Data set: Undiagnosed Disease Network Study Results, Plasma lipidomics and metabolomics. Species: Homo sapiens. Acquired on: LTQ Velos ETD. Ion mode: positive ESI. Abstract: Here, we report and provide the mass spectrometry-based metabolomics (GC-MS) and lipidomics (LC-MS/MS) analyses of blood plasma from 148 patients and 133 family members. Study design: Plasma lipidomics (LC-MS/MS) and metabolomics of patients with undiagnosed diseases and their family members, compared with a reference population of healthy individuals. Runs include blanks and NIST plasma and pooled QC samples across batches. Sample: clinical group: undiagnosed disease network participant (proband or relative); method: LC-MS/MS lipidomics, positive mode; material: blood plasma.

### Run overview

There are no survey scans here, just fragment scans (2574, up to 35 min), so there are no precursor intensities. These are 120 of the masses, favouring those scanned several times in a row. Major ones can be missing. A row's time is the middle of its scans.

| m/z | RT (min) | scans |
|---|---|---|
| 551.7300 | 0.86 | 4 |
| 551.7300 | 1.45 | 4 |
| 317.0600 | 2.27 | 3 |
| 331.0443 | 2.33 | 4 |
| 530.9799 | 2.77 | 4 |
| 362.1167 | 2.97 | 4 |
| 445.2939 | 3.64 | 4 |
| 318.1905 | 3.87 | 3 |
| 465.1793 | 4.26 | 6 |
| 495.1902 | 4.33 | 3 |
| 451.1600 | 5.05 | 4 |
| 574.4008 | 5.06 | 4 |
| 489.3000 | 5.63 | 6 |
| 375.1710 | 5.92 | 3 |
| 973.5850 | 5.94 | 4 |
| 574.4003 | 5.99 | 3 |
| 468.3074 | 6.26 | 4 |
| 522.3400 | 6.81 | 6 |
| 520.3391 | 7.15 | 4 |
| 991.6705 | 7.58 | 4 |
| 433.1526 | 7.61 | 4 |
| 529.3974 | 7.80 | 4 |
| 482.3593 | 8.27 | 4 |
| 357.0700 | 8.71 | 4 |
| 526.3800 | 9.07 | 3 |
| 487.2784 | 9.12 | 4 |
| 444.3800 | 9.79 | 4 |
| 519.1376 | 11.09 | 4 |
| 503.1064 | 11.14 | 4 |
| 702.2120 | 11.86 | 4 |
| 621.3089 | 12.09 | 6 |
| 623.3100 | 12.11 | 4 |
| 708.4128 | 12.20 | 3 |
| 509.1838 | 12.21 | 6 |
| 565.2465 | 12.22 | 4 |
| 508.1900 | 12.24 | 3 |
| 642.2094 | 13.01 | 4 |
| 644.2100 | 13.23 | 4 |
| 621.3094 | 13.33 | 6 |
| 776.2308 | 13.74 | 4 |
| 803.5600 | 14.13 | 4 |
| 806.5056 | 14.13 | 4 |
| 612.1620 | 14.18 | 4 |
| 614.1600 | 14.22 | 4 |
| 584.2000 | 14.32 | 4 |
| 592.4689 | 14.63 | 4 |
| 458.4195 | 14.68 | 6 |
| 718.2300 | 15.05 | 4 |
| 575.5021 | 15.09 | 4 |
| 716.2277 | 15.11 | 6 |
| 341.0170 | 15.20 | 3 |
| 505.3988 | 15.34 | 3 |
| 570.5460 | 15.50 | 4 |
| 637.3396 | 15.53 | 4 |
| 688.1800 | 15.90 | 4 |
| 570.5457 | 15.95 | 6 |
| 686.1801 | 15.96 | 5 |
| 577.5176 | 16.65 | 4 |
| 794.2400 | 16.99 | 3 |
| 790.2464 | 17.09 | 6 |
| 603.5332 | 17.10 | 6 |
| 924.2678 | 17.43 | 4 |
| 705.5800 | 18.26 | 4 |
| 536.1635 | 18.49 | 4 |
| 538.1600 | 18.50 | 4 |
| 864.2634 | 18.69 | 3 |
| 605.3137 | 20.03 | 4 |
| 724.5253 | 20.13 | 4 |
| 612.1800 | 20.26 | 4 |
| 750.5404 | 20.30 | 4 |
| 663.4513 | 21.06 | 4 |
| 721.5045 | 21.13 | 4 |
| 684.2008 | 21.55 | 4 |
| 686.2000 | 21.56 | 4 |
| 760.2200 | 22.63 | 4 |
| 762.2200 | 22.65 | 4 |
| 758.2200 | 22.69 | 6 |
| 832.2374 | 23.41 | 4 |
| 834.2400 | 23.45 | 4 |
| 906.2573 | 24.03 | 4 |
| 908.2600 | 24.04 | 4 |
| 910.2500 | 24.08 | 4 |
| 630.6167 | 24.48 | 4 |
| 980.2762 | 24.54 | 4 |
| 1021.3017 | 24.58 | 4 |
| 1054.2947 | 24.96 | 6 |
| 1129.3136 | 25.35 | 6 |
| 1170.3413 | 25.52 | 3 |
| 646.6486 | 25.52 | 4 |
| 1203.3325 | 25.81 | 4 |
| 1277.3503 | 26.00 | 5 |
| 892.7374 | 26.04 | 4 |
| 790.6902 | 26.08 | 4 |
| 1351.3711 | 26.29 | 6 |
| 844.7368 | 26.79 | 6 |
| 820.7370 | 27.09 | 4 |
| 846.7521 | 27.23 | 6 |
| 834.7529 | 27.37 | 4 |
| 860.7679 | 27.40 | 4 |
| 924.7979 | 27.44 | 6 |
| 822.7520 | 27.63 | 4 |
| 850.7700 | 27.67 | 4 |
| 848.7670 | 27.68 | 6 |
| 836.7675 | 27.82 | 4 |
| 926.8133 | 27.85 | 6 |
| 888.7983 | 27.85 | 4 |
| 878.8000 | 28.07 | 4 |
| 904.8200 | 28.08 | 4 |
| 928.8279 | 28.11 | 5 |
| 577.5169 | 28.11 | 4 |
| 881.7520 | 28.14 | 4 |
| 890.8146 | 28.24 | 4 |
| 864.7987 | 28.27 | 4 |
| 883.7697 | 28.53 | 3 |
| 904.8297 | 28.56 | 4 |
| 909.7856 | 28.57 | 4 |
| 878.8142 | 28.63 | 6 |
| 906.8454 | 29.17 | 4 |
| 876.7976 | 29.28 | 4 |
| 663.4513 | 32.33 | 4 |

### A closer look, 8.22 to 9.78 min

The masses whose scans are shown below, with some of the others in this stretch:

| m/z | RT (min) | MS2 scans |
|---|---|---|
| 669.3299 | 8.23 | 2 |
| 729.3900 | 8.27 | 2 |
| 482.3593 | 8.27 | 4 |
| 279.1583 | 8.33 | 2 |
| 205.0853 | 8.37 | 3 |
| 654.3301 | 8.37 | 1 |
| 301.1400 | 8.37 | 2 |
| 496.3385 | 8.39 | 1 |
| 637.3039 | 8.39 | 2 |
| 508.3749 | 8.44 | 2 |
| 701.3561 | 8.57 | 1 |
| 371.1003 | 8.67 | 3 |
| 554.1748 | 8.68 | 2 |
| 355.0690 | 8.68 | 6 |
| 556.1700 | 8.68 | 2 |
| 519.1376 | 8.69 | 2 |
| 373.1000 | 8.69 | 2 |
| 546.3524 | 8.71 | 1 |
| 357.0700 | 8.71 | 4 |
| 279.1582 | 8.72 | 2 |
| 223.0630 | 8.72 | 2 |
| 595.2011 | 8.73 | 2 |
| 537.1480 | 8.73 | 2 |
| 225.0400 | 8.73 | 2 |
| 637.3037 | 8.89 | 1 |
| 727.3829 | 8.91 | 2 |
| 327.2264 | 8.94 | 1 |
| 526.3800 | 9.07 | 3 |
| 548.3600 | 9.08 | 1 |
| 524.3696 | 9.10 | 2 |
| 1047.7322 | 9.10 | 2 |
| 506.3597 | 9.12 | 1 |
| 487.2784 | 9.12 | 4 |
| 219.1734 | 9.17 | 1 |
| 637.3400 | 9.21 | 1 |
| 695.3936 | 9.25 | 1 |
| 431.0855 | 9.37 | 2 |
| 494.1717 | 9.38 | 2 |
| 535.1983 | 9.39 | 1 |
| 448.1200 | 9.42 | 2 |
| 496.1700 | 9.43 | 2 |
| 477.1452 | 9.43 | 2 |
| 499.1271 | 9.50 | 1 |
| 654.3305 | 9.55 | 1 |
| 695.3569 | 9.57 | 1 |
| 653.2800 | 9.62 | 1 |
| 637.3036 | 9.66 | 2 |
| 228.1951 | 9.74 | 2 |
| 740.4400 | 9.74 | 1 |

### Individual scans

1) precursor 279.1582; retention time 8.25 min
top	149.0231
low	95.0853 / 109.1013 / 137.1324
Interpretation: [M+H]+ of C16H22O4; a weak lead is Dibutyl phthalate, CCCCOC(=O)c1ccccc1C(=O)OCCCC or something close to it.
Fragment ions: 149.0231 C8H5O3+

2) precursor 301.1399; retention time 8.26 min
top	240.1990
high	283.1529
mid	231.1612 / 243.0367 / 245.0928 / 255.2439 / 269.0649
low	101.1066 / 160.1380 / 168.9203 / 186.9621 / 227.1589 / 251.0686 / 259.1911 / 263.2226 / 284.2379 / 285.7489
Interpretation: Ion formula C16H22NaO4+; adduct and structure open. This ion alone may not settle the call.

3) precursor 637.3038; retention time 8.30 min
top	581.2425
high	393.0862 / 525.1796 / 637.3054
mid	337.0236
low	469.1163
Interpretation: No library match. Tentative formulas, best first: C27H50NaO15+ 0.26. Losses from the precursor: C4H8 to 581.2425.

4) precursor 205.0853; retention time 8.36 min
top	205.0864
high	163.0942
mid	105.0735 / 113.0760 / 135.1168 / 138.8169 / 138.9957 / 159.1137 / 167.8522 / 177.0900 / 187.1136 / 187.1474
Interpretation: Best ion formula, uncertain: C12H13O3+. This scan alone may not settle the call.

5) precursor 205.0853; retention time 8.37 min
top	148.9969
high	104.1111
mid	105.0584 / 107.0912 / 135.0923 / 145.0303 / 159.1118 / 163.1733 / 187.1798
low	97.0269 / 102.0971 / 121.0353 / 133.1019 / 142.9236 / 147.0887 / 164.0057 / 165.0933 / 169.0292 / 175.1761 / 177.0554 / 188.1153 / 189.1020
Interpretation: Best ion formula, uncertain: C12H13O3+. This scan alone may not settle the call. Much of the strong signal is not assigned to this ion.

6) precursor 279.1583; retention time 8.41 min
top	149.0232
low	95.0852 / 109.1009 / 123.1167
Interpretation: [M+H]+ of C16H22O4; a weak lead is Dibutyl phthalate, CCCCOC(=O)c1ccccc1C(=O)OCCCC or something close to it.
Fragment ions: 149.0232 C8H5O3+

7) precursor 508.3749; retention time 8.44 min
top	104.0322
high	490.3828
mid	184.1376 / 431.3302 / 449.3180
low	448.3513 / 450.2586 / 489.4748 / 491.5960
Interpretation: Best ion formula, uncertain: C26H55NO6P+. This scan alone may not settle the call. Much of the strong signal is not assigned to this ion.

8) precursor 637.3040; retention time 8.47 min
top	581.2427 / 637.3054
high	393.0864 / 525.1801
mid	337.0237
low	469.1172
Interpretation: Tentatively CC(C)(C)c1ccc(OP2(=O)OCC3(CO2)COP(=O)(Oc2ccc(C(C)(C)C)cc2C(C)(C)C)OC3)c(C(C)(C)C)c1 (C33H50O8P2, [M+H]+). This scan alone may not settle the call.
Fragment ions: 337.0237 C11H15O8P2+; 393.0864 C15H23O8P2+; 525.1801 C25H35O8P2+; 581.2427 C29H43O8P2+ loss of C4H8; 637.3054 C33H51O8P2+ (precursor)
Structure candidates for C33H50O8P2 [M+H]+, most likely first: CC(C)(C)c1ccc(OP2(=O)OCC3(CO2)COP(=O)(Oc2ccc(C(C)(C)C)cc2C(C)(C)C)OC3)c(C(C)(C)C)c1 (0.60); other (0.40)

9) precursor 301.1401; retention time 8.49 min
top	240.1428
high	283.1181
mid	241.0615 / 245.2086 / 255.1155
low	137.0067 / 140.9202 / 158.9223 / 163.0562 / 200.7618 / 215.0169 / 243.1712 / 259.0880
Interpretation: Ion formula C16H22NaO4+; adduct and structure open. This ion alone may not settle the call.

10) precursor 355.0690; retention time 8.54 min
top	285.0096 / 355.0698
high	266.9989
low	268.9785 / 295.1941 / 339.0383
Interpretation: Likely siloxane background ion.

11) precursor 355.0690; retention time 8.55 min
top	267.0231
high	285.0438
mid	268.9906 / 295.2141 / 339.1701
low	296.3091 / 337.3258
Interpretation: Likely siloxane background ion. This scan alone may not settle the call.

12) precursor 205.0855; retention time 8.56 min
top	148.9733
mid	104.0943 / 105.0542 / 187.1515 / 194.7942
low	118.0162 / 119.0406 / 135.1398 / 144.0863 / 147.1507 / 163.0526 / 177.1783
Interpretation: Best ion formula, uncertain: C12H13O3+. This scan alone may not settle the call. Much of the strong signal is not assigned to this ion.

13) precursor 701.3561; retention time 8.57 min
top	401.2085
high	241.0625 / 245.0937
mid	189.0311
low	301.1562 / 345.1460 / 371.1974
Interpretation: Best ion formula, uncertain: C35H59O10P2+.
Fragment ions: 189.0311 C7H10O4P+; 241.0625 C11H14O4P+; 245.0937 C11H18O4P+; 401.2085 C20H34O6P+

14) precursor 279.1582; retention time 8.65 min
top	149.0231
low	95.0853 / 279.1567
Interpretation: [M+H]+ of C16H22O4; a weak lead is Dibutyl phthalate, CCCCOC(=O)c1ccccc1C(=O)OCCCC or something close to it. Class: Benzene and substituted derivatives.
Fragment ions: 149.0231 C8H5O3+; 279.1567 C16H23O4+ (precursor)

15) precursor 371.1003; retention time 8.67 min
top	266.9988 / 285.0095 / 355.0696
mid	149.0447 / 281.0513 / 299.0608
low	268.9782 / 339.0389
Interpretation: Likely siloxane background ion. This scan alone may not settle the call.

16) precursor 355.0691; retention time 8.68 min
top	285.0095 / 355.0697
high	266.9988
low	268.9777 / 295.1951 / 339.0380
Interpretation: Likely siloxane background ion.

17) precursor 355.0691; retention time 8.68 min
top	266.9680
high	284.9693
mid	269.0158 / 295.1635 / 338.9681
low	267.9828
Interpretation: Likely siloxane background ion. This scan alone may not settle the call.

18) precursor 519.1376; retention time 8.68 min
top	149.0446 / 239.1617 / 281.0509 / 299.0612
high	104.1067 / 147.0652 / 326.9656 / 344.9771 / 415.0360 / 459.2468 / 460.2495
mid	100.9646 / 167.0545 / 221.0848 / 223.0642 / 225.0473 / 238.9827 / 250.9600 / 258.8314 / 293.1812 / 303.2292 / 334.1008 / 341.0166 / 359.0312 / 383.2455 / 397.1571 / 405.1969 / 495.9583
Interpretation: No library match. No confident formula. Fragments with one fitting formula: 149.0446 C5H9O5+, 147.0652 C6H11O4+, 104.1067 C5H14NO+. Often a marker: 104.1067 (choline); isomers are possible.

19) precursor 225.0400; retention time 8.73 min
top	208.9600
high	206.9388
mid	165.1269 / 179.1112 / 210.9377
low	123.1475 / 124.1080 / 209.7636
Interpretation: Likely inorganic or metal-containing ion.

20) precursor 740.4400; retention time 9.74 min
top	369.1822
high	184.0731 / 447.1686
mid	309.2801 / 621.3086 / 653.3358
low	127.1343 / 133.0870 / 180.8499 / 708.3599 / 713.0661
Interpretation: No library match. Tentative formulas, best first: C48H58N3O4+ 0.12.

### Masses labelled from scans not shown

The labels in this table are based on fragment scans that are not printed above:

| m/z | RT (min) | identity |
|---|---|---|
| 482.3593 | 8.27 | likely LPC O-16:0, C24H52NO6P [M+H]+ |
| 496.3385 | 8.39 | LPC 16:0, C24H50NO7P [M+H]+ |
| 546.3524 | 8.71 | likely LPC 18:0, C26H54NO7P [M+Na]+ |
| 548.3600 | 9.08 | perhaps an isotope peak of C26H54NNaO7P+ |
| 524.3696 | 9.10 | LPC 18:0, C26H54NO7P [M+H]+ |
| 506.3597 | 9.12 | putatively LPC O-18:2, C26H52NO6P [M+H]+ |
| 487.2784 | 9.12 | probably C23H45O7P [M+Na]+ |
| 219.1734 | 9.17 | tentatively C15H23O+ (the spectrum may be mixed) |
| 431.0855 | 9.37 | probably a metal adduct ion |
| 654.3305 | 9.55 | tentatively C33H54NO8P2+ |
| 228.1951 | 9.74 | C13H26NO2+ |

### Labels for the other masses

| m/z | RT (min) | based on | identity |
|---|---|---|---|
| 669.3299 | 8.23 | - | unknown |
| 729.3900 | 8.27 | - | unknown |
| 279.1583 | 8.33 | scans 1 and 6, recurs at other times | tentatively Dibutyl phthalate or an isomer, C16H22O4 [M+H]+, usually a lab contaminant (perhaps background, or a peak's tail) |
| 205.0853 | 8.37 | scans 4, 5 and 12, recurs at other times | tentatively C12H13O3+ (perhaps background, or a peak's tail) |
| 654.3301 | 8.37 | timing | probably [M+NH4]+ of the molecule that gives 637.3039 (C33H50O8P2), usually a lab contaminant |
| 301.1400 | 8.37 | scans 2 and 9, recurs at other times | probably C16H22NaO4+ (perhaps background, or a peak's tail) |
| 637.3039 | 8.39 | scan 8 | tentatively CC(C)(C)c1ccc(OP2(=O)OCC3(CO2)COP(=O)(Oc2ccc(C(C)(C)C)cc2C(C)(C)C)OC3)c(C(C)(C)C)c1, C33H50O8P2 [M+H]+, usually a lab contaminant |
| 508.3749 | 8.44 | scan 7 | tentatively C26H55NO6P+ (the spectrum may be mixed) |
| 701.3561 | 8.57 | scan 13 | tentatively C35H59O10P2+ |
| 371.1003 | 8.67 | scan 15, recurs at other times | probably a siloxane background ion (perhaps background, or a peak's tail) |
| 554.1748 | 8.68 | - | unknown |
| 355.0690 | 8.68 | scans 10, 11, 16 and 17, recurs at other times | probably a siloxane background ion (perhaps background, or a peak's tail) |
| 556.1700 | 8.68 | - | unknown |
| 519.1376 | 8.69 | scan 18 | unknown |
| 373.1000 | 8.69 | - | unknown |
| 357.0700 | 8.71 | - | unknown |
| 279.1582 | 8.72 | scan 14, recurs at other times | tentatively Dibutyl phthalate or an isomer, C16H22O4 [M+H]+, usually a lab contaminant (perhaps background, or a peak's tail) |
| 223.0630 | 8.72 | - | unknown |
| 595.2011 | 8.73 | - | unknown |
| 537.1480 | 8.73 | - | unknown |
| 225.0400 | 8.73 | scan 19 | probably an inorganic or metal-containing ion |
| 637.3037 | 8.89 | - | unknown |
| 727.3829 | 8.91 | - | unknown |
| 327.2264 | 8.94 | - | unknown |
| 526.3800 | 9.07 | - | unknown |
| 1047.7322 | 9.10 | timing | probably [2M+H]+ of the molecule that gives 524.3696 (LPC 18:0) |
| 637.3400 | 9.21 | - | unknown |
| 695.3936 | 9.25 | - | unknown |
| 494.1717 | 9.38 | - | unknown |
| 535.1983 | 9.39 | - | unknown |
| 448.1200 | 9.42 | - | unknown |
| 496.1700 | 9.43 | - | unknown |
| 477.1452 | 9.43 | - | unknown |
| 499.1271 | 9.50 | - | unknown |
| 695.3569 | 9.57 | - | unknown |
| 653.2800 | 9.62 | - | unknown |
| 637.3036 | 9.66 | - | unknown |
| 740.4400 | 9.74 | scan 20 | unknown |

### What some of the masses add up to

- At 8.39 min, 2 masses probably come from one molecule, tentatively CC(C)(C)c1ccc(OP2(=O)OCC3(CO2)COP(=O)(Oc2ccc(C(C)(C)C)cc2C(C)(C)C)OC3)c(C(C)(C)C)c1 (C33H50O8P2), usually a lab contaminant: 637.3039 [M+H]+ and 654.3301 [M+NH4]+.
- At 9.10 min, 2 masses probably come from one molecule, LPC 18:0 (C26H54NO7P): 524.3696 [M+H]+ and 1047.7322 [2M+H]+.